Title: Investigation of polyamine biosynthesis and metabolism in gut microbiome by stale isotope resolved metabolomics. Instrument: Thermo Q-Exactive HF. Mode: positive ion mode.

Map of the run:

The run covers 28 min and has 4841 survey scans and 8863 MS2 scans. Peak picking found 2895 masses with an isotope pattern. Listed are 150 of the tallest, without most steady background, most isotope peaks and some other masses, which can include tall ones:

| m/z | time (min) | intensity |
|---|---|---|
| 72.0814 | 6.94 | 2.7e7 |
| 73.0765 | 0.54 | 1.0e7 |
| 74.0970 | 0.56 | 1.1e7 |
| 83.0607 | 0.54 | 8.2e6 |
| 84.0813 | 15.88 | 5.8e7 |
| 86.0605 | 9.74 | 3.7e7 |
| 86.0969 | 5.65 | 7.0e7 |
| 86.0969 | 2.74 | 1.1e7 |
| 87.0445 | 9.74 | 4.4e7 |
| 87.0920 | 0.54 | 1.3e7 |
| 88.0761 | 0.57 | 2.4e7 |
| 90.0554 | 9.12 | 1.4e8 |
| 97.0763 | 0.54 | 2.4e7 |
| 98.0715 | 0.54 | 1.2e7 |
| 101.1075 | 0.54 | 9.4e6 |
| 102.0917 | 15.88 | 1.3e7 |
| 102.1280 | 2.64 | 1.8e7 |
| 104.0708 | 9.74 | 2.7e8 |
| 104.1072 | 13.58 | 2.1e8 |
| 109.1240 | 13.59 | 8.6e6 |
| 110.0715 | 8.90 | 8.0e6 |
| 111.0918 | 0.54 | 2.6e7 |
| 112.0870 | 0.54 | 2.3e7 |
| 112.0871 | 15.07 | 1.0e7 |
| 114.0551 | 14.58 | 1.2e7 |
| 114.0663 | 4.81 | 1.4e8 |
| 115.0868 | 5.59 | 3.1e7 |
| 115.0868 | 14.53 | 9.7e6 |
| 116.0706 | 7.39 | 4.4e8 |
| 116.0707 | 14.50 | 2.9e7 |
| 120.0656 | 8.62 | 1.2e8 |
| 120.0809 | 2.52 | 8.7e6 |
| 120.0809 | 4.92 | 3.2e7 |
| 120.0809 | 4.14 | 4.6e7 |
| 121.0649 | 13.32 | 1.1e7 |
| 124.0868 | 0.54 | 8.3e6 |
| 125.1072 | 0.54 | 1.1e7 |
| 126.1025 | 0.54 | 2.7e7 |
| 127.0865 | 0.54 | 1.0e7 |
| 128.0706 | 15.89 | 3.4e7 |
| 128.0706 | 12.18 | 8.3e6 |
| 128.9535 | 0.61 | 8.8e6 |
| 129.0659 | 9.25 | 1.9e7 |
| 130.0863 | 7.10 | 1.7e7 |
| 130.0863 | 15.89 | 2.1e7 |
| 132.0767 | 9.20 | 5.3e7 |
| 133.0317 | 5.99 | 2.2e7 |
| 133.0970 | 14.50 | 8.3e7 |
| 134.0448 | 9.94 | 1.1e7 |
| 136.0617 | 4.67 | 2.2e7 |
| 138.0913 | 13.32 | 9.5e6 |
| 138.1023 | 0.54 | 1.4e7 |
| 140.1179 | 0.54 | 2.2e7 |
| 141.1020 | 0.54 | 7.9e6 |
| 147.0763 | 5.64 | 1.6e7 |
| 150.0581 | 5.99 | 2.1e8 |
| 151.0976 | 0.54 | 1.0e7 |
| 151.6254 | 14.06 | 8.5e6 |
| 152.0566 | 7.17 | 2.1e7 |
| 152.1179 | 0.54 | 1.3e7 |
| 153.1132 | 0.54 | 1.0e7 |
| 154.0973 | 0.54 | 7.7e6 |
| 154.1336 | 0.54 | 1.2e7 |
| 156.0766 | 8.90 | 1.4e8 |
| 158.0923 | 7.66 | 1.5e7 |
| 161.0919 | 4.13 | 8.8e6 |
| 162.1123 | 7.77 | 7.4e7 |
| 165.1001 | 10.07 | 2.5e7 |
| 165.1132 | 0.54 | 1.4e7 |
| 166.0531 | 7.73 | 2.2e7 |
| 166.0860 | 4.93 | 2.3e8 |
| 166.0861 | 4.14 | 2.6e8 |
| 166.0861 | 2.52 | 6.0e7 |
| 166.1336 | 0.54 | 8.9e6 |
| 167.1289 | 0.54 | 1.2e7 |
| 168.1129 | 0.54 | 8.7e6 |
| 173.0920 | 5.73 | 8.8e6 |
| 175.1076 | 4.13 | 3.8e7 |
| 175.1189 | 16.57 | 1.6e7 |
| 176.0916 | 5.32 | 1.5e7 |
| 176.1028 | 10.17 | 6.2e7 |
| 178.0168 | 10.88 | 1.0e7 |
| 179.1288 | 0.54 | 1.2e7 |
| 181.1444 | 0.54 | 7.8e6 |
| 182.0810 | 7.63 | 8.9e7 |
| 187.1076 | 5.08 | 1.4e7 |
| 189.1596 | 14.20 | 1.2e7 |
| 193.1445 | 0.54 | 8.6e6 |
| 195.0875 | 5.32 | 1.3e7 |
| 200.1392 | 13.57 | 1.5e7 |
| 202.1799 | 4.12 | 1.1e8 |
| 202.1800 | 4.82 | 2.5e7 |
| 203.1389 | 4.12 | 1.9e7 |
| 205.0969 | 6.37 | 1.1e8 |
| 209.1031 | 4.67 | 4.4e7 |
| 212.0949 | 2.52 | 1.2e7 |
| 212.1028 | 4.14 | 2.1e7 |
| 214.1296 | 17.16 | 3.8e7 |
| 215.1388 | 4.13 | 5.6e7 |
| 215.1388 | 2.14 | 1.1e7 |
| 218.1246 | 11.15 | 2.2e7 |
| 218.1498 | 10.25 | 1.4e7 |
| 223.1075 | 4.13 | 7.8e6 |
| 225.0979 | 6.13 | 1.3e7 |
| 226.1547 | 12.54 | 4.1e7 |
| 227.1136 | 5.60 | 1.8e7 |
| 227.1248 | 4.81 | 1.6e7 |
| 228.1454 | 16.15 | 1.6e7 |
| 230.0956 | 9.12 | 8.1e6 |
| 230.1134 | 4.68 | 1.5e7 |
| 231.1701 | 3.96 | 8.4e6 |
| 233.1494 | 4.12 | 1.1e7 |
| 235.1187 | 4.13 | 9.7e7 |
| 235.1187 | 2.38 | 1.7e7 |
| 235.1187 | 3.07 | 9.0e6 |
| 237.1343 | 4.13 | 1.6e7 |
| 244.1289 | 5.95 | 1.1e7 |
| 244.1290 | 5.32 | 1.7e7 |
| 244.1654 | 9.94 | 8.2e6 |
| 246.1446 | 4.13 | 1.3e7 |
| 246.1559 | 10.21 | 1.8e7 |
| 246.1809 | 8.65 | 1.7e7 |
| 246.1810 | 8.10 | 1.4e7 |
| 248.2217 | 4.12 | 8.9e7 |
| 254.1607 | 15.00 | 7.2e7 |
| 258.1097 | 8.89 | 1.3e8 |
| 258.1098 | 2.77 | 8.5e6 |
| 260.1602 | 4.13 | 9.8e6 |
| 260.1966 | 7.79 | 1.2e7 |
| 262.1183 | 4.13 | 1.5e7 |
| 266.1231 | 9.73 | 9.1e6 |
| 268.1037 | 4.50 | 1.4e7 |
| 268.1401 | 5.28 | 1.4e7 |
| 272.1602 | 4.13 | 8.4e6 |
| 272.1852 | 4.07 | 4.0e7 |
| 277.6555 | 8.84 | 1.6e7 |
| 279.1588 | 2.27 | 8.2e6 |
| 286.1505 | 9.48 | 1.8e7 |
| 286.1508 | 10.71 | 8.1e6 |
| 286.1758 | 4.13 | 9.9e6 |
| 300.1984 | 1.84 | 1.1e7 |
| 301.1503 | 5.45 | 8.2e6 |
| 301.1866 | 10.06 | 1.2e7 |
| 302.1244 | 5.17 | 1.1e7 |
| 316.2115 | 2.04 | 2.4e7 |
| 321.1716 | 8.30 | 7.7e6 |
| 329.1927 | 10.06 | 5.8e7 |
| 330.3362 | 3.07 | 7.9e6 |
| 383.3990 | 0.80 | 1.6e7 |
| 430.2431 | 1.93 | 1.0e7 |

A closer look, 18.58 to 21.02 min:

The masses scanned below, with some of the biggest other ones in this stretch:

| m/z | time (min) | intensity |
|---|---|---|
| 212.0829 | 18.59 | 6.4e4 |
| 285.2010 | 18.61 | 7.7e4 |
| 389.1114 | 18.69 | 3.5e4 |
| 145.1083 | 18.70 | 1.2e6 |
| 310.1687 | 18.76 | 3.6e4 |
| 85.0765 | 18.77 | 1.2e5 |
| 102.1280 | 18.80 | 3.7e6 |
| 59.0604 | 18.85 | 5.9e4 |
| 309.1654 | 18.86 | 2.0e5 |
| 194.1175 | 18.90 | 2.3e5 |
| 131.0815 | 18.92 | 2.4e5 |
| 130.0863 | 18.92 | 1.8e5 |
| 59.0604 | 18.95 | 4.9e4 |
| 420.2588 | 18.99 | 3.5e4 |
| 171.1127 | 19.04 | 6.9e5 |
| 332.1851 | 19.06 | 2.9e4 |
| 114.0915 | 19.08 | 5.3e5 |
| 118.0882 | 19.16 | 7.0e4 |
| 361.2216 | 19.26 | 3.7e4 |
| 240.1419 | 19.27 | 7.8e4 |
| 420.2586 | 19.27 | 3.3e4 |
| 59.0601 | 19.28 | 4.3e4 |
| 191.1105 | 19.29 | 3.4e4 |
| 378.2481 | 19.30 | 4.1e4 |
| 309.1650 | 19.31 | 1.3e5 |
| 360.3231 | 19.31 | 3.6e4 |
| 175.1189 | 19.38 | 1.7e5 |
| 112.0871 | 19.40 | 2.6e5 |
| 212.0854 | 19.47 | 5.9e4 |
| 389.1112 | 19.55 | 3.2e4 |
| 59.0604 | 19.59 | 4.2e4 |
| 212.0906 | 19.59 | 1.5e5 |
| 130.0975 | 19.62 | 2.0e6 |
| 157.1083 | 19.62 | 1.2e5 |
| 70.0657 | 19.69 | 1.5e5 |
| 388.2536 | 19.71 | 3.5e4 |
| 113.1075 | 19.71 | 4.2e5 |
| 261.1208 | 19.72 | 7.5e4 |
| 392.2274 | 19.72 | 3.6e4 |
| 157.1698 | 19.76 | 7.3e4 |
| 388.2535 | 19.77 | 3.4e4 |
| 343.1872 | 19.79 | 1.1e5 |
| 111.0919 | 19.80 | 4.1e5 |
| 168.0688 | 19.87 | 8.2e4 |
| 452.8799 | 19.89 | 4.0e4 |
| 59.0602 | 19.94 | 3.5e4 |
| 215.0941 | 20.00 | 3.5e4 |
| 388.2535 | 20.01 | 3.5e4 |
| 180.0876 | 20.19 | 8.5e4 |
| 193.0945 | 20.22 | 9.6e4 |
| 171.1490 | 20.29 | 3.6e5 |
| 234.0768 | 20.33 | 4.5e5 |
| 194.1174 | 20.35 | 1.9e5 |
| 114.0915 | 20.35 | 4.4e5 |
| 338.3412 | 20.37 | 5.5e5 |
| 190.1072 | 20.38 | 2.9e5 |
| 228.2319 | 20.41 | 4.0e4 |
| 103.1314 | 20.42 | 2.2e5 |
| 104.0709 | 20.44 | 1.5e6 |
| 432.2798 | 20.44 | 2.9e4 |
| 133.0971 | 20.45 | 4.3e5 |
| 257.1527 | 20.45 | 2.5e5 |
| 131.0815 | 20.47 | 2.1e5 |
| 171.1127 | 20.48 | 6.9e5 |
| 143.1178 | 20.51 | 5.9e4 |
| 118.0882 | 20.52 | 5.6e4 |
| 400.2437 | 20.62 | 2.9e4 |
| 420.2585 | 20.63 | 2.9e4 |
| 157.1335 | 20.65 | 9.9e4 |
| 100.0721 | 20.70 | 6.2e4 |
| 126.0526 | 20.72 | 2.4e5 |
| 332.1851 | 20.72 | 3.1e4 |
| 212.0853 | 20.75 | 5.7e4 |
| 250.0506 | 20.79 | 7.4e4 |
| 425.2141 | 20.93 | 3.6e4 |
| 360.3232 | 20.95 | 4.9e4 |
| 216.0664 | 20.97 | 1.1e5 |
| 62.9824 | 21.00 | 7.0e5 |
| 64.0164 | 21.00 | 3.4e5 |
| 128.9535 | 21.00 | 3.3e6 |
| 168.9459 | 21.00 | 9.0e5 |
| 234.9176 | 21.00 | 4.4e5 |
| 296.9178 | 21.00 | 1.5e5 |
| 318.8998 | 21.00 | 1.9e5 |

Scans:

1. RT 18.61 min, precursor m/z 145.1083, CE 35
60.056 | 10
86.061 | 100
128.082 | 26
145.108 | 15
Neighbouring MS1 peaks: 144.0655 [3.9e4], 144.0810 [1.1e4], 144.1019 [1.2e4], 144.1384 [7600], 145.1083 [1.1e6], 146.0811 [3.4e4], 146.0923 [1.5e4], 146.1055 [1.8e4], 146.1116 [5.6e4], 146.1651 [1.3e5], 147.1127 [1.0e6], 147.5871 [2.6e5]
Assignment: Likely formula C5H12N4O ([M+H]+, ion C5H13N4O+).
Chance of each structure for C5H12N4O [M+H]+: 4-guanidinobutanamide, NC(=O)CCCN=C(N)N: 46%; not listed: 54%
Peak assignments: 86.061 C4H8NO+ (loss of CH5N3); 128.082 C5H10N3O+ (loss of NH3); 145.108 precursor

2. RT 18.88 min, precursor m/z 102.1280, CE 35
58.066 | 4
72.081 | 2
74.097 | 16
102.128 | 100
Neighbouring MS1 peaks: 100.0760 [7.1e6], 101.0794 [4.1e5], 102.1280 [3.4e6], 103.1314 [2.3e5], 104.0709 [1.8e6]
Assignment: Likely formula C6H15N ([M+H]+, ion C6H16N+). Likely class: Organonitrogen compounds.
Chance of each structure for C6H15N [M+H]+: Triethylamine, CCN(CC)CC: 45%; not listed: 55%
Peak assignments: 58.066 C3H8N+ (loss of C3H8); 72.081 C4H10N+ (loss of C2H6); 74.097 C4H12N+ (loss of C2H4); 102.128 precursor

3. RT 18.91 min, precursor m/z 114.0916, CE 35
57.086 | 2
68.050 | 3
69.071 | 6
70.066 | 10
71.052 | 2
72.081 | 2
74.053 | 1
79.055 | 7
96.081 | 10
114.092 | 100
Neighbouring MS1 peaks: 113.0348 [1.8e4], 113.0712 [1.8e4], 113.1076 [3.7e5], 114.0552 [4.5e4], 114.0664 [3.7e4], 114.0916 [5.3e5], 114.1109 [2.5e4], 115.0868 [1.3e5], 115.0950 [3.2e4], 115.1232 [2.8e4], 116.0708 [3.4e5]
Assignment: Composition C6H12NO+; not identified further.
Peak assignments: 68.050 C4H6N+ (loss of C2H6O); 69.071 C5H9+ (loss of CH3NO); 70.066 C4H8N+ (loss of C2H4O); 72.081 C4H10N+ (loss of C2H2O); 79.055 C6H7+ (loss of H2O + NH3); 96.081 C6H10N+ (loss of H2O); 114.092 precursor

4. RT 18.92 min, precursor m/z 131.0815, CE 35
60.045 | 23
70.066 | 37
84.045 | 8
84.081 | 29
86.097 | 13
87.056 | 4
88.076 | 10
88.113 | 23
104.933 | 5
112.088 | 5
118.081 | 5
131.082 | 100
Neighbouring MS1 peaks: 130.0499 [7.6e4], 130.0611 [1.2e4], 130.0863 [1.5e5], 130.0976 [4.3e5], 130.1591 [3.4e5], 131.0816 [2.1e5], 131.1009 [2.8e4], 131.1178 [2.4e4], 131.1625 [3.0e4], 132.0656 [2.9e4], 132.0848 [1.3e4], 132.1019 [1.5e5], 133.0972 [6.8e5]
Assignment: Composition C5H11N2O2+; not identified further.
Peak assignments: 60.045 C2H6NO+ (loss of C3H5NO); 70.066 C4H8N+ (loss of CH3NO2); 84.045 C4H6NO+ (loss of CH5NO); 87.056 C3H7N2O+ (loss of C2H4O); 88.076 C4H10NO+ (loss of HNCO); 131.082 precursor

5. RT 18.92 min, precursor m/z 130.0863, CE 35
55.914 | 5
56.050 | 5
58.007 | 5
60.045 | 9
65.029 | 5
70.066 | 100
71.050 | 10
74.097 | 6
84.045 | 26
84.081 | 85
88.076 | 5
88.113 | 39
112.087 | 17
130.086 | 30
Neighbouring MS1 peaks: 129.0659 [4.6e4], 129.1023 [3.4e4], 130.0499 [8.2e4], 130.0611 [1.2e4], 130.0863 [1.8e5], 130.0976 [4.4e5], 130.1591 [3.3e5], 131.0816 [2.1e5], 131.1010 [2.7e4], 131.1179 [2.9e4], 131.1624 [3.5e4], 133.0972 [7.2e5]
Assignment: Likely formula C6H11NO2 ([M+H]+, ion C6H12NO2+).
Chance of each structure for C6H11NO2 [M+H]+: 4-Acetamidobutanal, CC(=O)NCCCC=O: 11%; 3-iminohexanoic acid, CCCC(=N)CC(=O)O: 3%; O=C(O)CC1CCCN1: 3%; not listed: 83%
Peak assignments: 56.050 C3H6N+ (loss of C3H6O2); 60.045 C2H6NO+ (loss of C4H6O); 70.066 C4H8N+ (loss of C2H4O2); 71.050 C4H7O+ (loss of C2H5NO); 74.097 C4H12N+ (loss of C2O2); 84.045 C4H6NO+ (loss of C2H6O); 84.081 C5H10N+ (loss of CH2O2); 88.076 C4H10NO+ (loss of C2H2O); 130.086 precursor

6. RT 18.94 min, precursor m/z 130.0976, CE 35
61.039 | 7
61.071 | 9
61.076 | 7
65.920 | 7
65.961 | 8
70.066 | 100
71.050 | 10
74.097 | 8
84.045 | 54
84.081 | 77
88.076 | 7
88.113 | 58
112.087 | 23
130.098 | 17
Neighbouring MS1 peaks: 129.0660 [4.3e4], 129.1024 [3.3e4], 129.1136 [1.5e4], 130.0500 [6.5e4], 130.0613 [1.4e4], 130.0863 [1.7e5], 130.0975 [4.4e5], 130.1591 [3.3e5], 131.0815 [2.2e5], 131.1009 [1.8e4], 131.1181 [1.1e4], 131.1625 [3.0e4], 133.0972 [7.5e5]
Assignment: Composition C5H12N3O+; not identified further. May be an in-source fragment.
Peak assignments: 61.076 C2H9N2+ (loss of C3H3NO); 70.066 C4H8N+ (loss of CH4N2O); 71.050 C4H7O+ (loss of CH5N3); 74.097 C4H12N+ (loss of CN2O); 84.045 C4H6NO+ (loss of CH6N2); 88.076 C4H10NO+ (loss of CH2N2); 112.087 C5H10N3+ (loss of H2O); 130.098 precursor

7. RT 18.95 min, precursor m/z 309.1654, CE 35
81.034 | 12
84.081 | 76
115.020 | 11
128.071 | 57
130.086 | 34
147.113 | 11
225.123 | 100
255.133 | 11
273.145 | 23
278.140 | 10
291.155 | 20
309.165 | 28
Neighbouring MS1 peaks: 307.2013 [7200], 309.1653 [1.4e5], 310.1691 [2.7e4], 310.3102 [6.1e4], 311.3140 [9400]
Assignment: Tentative: fructosyl-lysine (C12H24N2O7, [M+H]+), NC(CCCCNCC(=O)C(O)C(O)C(O)CO)C(=O)O, or a close isomer. Belongs to Organic acids and derivatives / Carboxylic acids and derivatives.
Peak assignments: 81.034 C5H5O+; 84.081 C5H10N+; 128.071 C6H10NO2+; 130.086 C6H12NO2+; 147.113 C6H15N2O2+; 225.123 C11H17N2O3+; 273.145 C12H21N2O5+ (loss of 2 H2O); 291.155 C12H23N2O6+ (loss of H2O); 309.165 precursor

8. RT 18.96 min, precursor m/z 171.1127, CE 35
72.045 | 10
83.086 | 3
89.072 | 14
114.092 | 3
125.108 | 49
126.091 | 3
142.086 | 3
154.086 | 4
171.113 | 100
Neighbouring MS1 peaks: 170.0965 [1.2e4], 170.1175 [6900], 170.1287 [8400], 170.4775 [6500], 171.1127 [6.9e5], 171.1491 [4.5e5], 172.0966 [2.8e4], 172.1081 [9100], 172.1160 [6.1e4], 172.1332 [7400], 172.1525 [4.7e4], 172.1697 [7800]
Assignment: Composition C8H15N2O2+; not identified further.
Peak assignments: 72.045 C3H6NO+ (loss of C5H9NO); 83.086 C6H11+ (loss of C2H4N2O2); 89.072 C3H9N2O+ (loss of C5H6O); 114.092 C6H12NO+ (loss of C2H3NO); 125.108 C7H13N2+ (loss of CH2O2); 126.091 C7H12NO+ (loss of CH3NO); 142.086 C7H12NO2+ (loss of CH3N); 154.086 C8H12NO2+ (loss of NH3); 171.113 precursor

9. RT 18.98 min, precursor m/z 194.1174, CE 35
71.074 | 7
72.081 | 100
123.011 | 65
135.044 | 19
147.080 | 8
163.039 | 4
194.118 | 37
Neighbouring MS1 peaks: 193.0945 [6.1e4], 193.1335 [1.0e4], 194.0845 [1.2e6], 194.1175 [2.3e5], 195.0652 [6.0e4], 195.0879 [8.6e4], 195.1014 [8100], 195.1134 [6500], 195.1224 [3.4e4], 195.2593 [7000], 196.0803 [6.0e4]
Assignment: Ion formula probably C11H16NO2+. The call may need more than this one scan. The spectrum may be mixed.
Peak assignments: 72.081 C4H10N+; 135.044 C8H7O2+ (loss of C3H9N); 147.080 C10H11O+ (loss of CH5NO); 194.118 precursor

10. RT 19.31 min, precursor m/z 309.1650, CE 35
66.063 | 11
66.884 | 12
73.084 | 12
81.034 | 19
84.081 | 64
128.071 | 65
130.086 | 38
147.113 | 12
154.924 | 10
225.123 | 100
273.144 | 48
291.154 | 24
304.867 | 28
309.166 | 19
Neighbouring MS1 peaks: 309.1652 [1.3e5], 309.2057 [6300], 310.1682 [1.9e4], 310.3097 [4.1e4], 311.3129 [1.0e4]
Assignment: [M+H]+ of C12H24N2O7; best candidate, uncertain: fructosyl-lysine, NC(CCCCNCC(=O)C(O)C(O)C(O)CO)C(=O)O. Likely class: Carboxylic acids and derivatives.
Chance of each structure for C12H24N2O7 [M+H]+: fructosyl-lysine, NC(CCCCNCC(=O)C(O)C(O)C(O)CO)C(=O)O: 61%; NC(CCCCNC(C=O)C(O)C(O)C(O)CO)C(=O)O: 4%; NC(CCCCNCC1(O)OCC(O)C(O)C1O)C(=O)O: 3%; NCCCCC(NCC(=O)C(O)C(O)C(O)CO)C(=O)O: 3%; not listed: 29%
Peak assignments: 81.034 C5H5O+; 84.081 C5H10N+; 128.071 C6H10NO2+; 130.086 C6H12NO2+; 147.113 C6H15N2O2+; 225.123 C11H17N2O3+; 273.144 C12H21N2O5+ (loss of 2 H2O); 309.166 precursor

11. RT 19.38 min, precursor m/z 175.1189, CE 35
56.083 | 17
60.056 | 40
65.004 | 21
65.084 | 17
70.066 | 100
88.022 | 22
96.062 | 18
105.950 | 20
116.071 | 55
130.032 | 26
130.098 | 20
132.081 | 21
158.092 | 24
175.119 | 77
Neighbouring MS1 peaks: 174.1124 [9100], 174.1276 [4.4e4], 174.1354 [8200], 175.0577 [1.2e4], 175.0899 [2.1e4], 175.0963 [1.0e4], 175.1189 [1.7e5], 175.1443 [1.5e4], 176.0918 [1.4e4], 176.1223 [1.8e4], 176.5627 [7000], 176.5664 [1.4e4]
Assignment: [M+H]+ of C6H14N4O2; best candidate, uncertain: Arginine, NC(N)=NCCCC(N)C(=O)O. The call may need more than this one scan.
Chance of each structure for C6H14N4O2 [M+H]+: Arginine, NC(N)=NCCCC(N)C(=O)O: 62%; not listed: 38%
Peak assignments: 70.066 C4H8N+; 116.071 C5H10NO2+ (loss of CH5N3); 130.098 C5H12N3O+ (loss of CH3NO); 158.092 C6H12N3O2+ (loss of NH3); 175.119 precursor

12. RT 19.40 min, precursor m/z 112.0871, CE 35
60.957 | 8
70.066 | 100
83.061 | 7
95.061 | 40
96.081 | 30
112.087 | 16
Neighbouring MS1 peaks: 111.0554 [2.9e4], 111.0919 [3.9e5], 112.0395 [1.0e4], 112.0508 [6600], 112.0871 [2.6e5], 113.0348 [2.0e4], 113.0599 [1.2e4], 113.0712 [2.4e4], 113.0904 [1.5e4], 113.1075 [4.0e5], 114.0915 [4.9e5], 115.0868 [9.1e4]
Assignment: Likely formula C5H9N3 ([M+H]+, ion C5H10N3+).
Peak assignments: 70.066 C4H8N+ (loss of CH2N2); 83.061 C4H7N2+ (loss of CH3N); 95.061 C5H7N2+ (loss of NH3); 112.087 precursor

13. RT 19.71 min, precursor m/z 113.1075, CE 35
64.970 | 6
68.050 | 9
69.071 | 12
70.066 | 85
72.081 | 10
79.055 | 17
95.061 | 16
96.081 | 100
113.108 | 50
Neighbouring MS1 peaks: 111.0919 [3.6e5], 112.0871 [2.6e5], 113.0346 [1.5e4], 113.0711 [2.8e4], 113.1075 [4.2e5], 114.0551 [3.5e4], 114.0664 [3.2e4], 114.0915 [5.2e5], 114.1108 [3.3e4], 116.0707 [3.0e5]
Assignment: Composition C6H13N2+; not identified further.
Peak assignments: 68.050 C4H6N+ (loss of C2H7N); 69.071 C5H9+ (loss of CH4N2); 70.066 C4H8N+ (loss of C2H5N); 72.081 C4H10N+ (loss of C2H3N); 96.081 C6H10N+ (loss of NH3); 113.108 precursor

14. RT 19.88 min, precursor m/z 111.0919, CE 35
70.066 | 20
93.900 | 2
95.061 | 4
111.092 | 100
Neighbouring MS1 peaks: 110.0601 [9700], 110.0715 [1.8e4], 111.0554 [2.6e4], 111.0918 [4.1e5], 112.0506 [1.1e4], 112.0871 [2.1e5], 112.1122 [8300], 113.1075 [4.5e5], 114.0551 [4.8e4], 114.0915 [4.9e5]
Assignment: Ion formula probably C6H11N2+.
Peak assignments: 70.066 C4H8N+ (loss of C2H3N); 95.061 C5H7N2+ (loss of CH4); 111.092 precursor

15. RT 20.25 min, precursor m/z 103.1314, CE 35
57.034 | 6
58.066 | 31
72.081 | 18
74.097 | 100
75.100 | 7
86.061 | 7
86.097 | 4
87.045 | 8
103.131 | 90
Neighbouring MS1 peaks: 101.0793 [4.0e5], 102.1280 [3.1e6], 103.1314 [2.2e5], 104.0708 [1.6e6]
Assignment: No confident formula. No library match.

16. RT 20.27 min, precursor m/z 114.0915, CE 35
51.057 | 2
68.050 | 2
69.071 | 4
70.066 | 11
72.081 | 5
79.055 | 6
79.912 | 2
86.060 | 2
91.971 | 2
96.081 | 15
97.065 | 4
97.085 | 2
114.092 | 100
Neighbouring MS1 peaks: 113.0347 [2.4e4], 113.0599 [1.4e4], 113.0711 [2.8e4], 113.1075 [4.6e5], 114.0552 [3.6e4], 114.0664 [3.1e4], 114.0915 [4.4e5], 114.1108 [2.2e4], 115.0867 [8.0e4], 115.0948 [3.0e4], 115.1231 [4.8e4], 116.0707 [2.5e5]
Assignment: Likely formula C6H11NO ([M+H]+, ion C6H12NO+).
Chance of each structure for C6H13NO2 [M+H-H2O]+: Aminocaproic acid, NCCCCCC(=O)O: 8%; Leucine, CC(C)CC(N)C(=O)O: 3%; not listed: 89%
Peak assignments: 68.050 C4H6N+ (loss of C2H6O); 69.071 C5H9+ (loss of CH3NO); 70.066 C4H8N+ (loss of C2H4O); 72.081 C4H10N+ (loss of C2H2O); 79.055 C6H7+ (loss of H2O + NH3); 86.060 C4H8NO+ (loss of C2H4); 96.081 C6H10N+ (loss of H2O); 97.065 C6H9O+ (loss of NH3); 114.092 precursor

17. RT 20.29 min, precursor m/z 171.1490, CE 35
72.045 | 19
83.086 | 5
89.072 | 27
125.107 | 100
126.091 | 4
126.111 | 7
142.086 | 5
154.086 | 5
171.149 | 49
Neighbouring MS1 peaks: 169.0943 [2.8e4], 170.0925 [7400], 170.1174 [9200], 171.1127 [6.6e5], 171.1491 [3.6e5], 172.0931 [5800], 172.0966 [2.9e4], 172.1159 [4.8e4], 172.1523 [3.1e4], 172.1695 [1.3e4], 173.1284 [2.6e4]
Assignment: Likely formula C9H18N2O ([M+H]+, ion C9H19N2O+). The spectrum may be mixed.
Peak assignments: 72.045 C3H6NO+ (loss of C6H13N); 83.086 C6H11+ (loss of C3H8N2O); 89.072 C3H9N2O+ (loss of C6H10); 125.107 C7H13N2+ (loss of C2H6O); 126.091 C7H12NO+ (loss of C2H7N); 171.149 precursor

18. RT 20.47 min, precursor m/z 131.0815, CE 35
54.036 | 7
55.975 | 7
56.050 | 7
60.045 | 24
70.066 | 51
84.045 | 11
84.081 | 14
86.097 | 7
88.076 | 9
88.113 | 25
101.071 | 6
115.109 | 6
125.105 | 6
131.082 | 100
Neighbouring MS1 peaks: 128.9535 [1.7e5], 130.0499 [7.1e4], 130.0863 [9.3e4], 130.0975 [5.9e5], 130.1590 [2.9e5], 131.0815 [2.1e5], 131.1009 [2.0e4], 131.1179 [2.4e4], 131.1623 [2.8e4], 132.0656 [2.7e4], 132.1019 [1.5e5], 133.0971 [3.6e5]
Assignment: Composition C5H11N2O2+; not identified further.
Peak assignments: 56.050 C3H6N+ (loss of C2H5NO2); 60.045 C2H6NO+ (loss of C3H5NO); 70.066 C4H8N+ (loss of CH3NO2); 84.045 C4H6NO+ (loss of CH5NO); 88.076 C4H10NO+ (loss of HNCO); 101.071 C4H9N2O+ (loss of CH2O); 131.082 precursor

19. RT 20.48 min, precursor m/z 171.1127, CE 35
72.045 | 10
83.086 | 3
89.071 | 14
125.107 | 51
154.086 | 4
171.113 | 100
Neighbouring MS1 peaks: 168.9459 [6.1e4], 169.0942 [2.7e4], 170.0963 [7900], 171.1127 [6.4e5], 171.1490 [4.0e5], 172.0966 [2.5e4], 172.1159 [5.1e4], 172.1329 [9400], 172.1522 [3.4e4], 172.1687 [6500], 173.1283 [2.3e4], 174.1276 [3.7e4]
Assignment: Composition C8H15N2O2+; not identified further.
Peak assignments: 72.045 C3H6NO+ (loss of C5H9NO); 83.086 C6H11+ (loss of C2H4N2O2); 89.071 C3H9N2O+ (loss of C5H6O); 125.107 C7H13N2+ (loss of CH2O2); 154.086 C8H12NO2+ (loss of NH3); 171.113 precursor

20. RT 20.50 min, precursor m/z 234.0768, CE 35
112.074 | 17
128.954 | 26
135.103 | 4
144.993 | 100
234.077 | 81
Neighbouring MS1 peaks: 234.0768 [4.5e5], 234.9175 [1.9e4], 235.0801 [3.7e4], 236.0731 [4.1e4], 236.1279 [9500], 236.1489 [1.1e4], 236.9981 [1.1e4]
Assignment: Likely formula C7H17NO4S ([M+Na]+, ion C7H17NNaO4S+). Likely class: Organic sulfonic acids and derivatives.
Chance of each structure for C7H17NO4S [M+Na]+: C[N+](C)(CCO)CCCS(=O)(=O)[O-]: 54%; not listed: 46%
Peak assignments: 112.074 C4H11NNaO+; 135.103 C6H15O3+ (loss of CH2NNaOS); 144.993 C3H6NaO3S+ (loss of C4H11NO); 234.077 precursor

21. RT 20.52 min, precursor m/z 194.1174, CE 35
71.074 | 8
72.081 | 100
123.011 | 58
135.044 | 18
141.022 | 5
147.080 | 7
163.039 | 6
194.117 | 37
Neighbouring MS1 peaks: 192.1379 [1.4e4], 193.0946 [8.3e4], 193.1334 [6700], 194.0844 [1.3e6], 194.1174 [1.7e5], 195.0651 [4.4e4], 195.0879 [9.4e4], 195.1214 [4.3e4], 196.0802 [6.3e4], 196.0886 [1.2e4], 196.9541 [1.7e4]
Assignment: Composition C11H16NO2+; not identified further.
Peak assignments: 72.081 C4H10N+; 135.044 C8H7O2+ (loss of C3H9N); 147.080 C10H11O+ (loss of CH5NO); 194.117 precursor

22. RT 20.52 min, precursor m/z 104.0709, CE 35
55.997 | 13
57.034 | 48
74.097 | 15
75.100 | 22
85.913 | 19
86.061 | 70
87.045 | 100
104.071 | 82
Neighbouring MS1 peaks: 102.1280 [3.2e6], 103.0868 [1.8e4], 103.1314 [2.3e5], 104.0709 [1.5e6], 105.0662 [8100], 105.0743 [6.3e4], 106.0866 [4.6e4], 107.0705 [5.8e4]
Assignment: [M+H]+ of C4H9NO2; best candidate, uncertain: 3-aminoisobutanoic acid, CC(CN)C(=O)O. Likely class: Carboxylic acids and derivatives.
Chance of each structure for C4H9NO2 [M+H]+: 3-aminoisobutanoic acid, CC(CN)C(=O)O: 67%; not listed: 33%
Peak assignments: 57.034 C3H5O+ (loss of CH5NO); 86.061 C4H8NO+ (loss of H2O); 87.045 C4H7O2+ (loss of NH3); 104.071 precursor

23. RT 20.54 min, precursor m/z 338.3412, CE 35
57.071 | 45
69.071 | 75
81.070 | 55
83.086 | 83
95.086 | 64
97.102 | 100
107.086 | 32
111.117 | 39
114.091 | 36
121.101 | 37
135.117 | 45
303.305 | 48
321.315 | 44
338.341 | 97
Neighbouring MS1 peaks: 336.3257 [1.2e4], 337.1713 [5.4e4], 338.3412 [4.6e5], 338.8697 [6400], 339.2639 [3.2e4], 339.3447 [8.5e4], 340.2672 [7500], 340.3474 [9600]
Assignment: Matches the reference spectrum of FA 22:1 amide: C22H43NO, ion [M+H]+. Class: fatty acid amide.
Peak assignments: 57.071 C4H9+; 69.071 C5H9+; 81.070 C6H9+; 83.086 C6H11+; 95.086 C7H11+; 97.102 C7H13+; 107.086 C8H11+; 111.117 C8H15+; 114.091 C6H12NO+; 121.101 C9H13+; 135.117 C10H15+; 303.305 C22H39+ (loss of H2O + NH3); 321.315 C22H41O+ (loss of NH3); 338.341 precursor

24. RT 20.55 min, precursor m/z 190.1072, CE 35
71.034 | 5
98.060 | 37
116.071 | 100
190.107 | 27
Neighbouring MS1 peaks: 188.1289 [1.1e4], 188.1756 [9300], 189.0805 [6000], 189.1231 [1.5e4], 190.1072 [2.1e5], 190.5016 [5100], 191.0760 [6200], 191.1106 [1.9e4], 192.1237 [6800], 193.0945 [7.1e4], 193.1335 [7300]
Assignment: Composition C8H16NO4+; not identified further.
Peak assignments: 98.060 C5H8NO+ (loss of C3H8O3); 116.071 C5H10NO2+ (loss of C3H6O2); 190.107 precursor

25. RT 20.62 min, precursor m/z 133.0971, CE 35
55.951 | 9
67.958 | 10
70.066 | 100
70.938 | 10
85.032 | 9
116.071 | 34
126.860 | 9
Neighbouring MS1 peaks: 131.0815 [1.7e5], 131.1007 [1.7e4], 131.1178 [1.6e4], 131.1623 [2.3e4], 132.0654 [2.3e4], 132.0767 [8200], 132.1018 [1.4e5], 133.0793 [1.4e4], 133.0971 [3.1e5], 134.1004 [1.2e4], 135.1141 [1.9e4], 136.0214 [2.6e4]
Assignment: Composition C5H13N2O2+; not identified further.
Peak assignments: 70.066 C4H8N+ (loss of CH5NO2); 116.071 C5H10NO2+ (loss of NH3)

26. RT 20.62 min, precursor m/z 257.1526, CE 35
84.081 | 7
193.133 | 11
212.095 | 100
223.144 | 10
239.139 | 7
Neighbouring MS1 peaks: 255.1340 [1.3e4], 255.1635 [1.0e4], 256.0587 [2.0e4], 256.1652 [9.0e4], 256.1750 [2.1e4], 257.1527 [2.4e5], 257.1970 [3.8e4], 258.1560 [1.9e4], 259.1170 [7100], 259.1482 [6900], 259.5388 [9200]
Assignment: Precursor loses C2H7N to 212.095. By mass alone: 84.081 C5H10N+. No confident formula. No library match.

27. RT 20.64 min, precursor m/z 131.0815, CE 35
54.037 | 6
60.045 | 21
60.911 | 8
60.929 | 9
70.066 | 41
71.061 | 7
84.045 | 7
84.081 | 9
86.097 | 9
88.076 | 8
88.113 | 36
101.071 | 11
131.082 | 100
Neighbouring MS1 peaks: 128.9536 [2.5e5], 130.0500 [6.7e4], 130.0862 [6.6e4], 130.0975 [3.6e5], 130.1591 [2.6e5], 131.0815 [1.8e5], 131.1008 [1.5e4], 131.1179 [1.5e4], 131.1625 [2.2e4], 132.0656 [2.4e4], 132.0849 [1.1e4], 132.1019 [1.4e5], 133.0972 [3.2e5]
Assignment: Composition C5H11N2O2+; not identified further.
Peak assignments: 60.045 C2H6NO+ (loss of C3H5NO); 70.066 C4H8N+ (loss of CH3NO2); 71.061 C3H7N2+ (loss of C2H4O2); 84.045 C4H6NO+ (loss of CH5NO); 88.076 C4H10NO+ (loss of HNCO); 101.071 C4H9N2O+ (loss of CH2O); 131.082 precursor

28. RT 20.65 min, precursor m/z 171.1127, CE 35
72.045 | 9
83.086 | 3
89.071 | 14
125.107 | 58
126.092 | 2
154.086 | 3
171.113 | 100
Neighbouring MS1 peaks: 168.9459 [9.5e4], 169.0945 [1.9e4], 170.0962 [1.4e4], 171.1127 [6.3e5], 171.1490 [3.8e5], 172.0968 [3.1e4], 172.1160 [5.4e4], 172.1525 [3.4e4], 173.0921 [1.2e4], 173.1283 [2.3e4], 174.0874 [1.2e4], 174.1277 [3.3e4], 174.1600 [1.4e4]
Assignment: Likely formula C8H14N2O2 ([M+H]+, ion C8H15N2O2+). Likely class: Carboxylic acids and derivatives.
Peak assignments: 72.045 C3H6NO+ (loss of C5H9NO); 83.086 C6H11+ (loss of C2H4N2O2); 89.071 C3H9N2O+ (loss of C5H6O); 125.107 C7H13N2+ (loss of CH2O2); 126.092 C7H12NO+ (loss of CH3NO); 154.086 C8H12NO2+ (loss of NH3); 171.113 precursor

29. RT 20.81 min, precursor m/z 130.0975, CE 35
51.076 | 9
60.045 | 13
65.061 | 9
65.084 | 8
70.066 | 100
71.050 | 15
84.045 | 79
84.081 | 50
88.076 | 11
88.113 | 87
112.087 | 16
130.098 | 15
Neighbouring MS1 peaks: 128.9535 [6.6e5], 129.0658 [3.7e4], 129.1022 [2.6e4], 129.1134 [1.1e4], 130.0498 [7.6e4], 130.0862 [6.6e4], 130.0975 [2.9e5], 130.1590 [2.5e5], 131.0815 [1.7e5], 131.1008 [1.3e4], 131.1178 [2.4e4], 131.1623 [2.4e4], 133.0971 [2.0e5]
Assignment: Likely formula C5H11N3O ([M+H]+, ion C5H12N3O+). The spectrum may be mixed.
Chance of each structure for C5H11N3O [M+H]+: 4-guanidinobutanal, N=C(N)NCCCC=O: 19%; 2-hydroxypyrrolidine-1-carboximidamide, N=C(N)N1CCCC1O: 5%; not listed: 76%
Peak assignments: 60.045 C2H6NO+ (loss of C3H6N2); 70.066 C4H8N+ (loss of CH4N2O); 71.050 C4H7O+ (loss of CH5N3); 84.045 C4H6NO+ (loss of CH6N2); 88.076 C4H10NO+ (loss of CH2N2); 112.087 C5H10N3+ (loss of H2O); 130.098 precursor

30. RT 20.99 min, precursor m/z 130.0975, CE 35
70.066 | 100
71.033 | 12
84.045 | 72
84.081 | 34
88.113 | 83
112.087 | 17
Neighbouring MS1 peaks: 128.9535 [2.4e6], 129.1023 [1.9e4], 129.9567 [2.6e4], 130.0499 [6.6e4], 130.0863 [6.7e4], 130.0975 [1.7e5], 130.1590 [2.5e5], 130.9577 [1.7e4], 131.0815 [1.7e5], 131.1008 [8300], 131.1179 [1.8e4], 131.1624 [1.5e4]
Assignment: Likely formula C5H11N3O ([M+H]+, ion C5H12N3O+). The spectrum may be mixed.
Chance of each structure for C5H11N3O [M+H]+: 4-guanidinobutanal, N=C(N)NCCCC=O: 19%; 2-hydroxypyrrolidine-1-carboximidamide, N=C(N)N1CCCC1O: 5%; not listed: 76%
Peak assignments: 70.066 C4H8N+ (loss of CH4N2O); 84.045 C4H6NO+ (loss of CH6N2); 112.087 C5H10N3+ (loss of H2O)

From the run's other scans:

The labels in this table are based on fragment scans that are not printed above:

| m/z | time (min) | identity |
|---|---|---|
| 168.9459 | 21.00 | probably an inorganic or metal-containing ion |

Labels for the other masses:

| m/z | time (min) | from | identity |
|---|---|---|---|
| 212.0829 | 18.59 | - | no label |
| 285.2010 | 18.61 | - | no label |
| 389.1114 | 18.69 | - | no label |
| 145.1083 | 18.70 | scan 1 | probably C5H12N4O [M+H]+ |
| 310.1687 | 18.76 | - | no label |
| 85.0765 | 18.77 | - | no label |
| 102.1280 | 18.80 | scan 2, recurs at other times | probably C6H15N [M+H]+ (perhaps background, or a peak's tail) |
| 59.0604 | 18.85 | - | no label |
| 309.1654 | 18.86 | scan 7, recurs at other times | tentatively fructosyl-lysine or an isomer, C12H24N2O7 [M+H]+ (perhaps background, or a peak's tail) |
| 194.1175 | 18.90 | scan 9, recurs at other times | tentatively C11H16NO2+ (the spectrum may be mixed) (perhaps background, or a peak's tail) |
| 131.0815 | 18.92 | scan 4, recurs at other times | C5H11N2O2+ (perhaps background, or a peak's tail) |
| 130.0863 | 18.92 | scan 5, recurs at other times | probably C6H11NO2 [M+H]+ (perhaps background, or a peak's tail) |
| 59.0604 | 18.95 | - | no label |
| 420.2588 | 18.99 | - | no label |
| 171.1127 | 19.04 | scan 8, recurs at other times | C8H15N2O2+ (perhaps background, or a peak's tail) |
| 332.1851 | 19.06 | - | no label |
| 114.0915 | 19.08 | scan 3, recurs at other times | C6H12NO+ (perhaps background, or a peak's tail) |
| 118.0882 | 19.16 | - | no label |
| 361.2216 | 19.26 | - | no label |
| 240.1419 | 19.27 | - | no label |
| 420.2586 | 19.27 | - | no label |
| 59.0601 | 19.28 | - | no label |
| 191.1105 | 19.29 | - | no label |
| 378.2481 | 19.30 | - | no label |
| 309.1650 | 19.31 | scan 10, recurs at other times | tentatively fructosyl-lysine, C12H24N2O7 [M+H]+ (perhaps background, or a peak's tail) |
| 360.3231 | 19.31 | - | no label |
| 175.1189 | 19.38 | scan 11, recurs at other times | tentatively Arginine, C6H14N4O2 [M+H]+ (perhaps background, or a peak's tail) |
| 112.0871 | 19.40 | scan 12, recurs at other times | probably C5H9N3 [M+H]+ (perhaps background, or a peak's tail) |
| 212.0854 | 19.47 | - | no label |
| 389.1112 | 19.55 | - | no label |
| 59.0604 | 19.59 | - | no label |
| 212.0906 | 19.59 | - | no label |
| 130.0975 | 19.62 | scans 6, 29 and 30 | probably C5H11N3O [M+H]+ (the spectrum may be mixed) |
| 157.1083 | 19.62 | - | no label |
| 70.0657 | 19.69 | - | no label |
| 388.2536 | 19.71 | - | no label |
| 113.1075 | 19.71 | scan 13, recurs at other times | C6H13N2+ (perhaps background, or a peak's tail) |
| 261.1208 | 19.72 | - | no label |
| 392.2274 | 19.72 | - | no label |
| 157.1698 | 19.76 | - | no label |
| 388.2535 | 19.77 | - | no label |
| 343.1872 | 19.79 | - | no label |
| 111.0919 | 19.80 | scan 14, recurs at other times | tentatively C6H11N2+ (perhaps background, or a peak's tail) |
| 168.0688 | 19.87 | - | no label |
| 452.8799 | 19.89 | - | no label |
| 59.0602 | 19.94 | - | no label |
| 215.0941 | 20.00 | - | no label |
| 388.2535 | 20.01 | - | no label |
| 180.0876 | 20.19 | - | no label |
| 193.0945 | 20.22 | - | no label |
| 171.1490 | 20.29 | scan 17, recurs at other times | probably C9H18N2O [M+H]+ (the spectrum may be mixed) (perhaps background, or a peak's tail) |
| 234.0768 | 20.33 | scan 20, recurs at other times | probably C7H17NO4S [M+Na]+ (perhaps background, or a peak's tail) |
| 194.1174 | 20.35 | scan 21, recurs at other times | C11H16NO2+ (perhaps background, or a peak's tail) |
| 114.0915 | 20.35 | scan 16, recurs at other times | probably C6H11NO [M+H]+ (perhaps background, or a peak's tail) |
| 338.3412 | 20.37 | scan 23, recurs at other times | putatively FA 22:1 amide, C22H43NO [M+H]+, usually a lab contaminant (perhaps background, or a peak's tail) |
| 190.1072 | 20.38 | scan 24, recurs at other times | C8H16NO4+ (perhaps background, or a peak's tail) |
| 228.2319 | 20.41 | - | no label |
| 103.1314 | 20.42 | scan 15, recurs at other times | no label (perhaps background, or a peak's tail) |
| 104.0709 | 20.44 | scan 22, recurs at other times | tentatively 3-aminoisobutanoic acid, C4H9NO2 [M+H]+ (perhaps background, or a peak's tail) |
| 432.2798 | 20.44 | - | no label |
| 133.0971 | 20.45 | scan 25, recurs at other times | C5H13N2O2+ (perhaps background, or a peak's tail) |
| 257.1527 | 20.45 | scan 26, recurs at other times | no label (perhaps background, or a peak's tail) |
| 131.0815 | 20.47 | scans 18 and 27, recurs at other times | C5H11N2O2+ (perhaps background, or a peak's tail) |
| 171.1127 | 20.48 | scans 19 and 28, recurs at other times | probably C8H14N2O2 [M+H]+ (perhaps background, or a peak's tail) |
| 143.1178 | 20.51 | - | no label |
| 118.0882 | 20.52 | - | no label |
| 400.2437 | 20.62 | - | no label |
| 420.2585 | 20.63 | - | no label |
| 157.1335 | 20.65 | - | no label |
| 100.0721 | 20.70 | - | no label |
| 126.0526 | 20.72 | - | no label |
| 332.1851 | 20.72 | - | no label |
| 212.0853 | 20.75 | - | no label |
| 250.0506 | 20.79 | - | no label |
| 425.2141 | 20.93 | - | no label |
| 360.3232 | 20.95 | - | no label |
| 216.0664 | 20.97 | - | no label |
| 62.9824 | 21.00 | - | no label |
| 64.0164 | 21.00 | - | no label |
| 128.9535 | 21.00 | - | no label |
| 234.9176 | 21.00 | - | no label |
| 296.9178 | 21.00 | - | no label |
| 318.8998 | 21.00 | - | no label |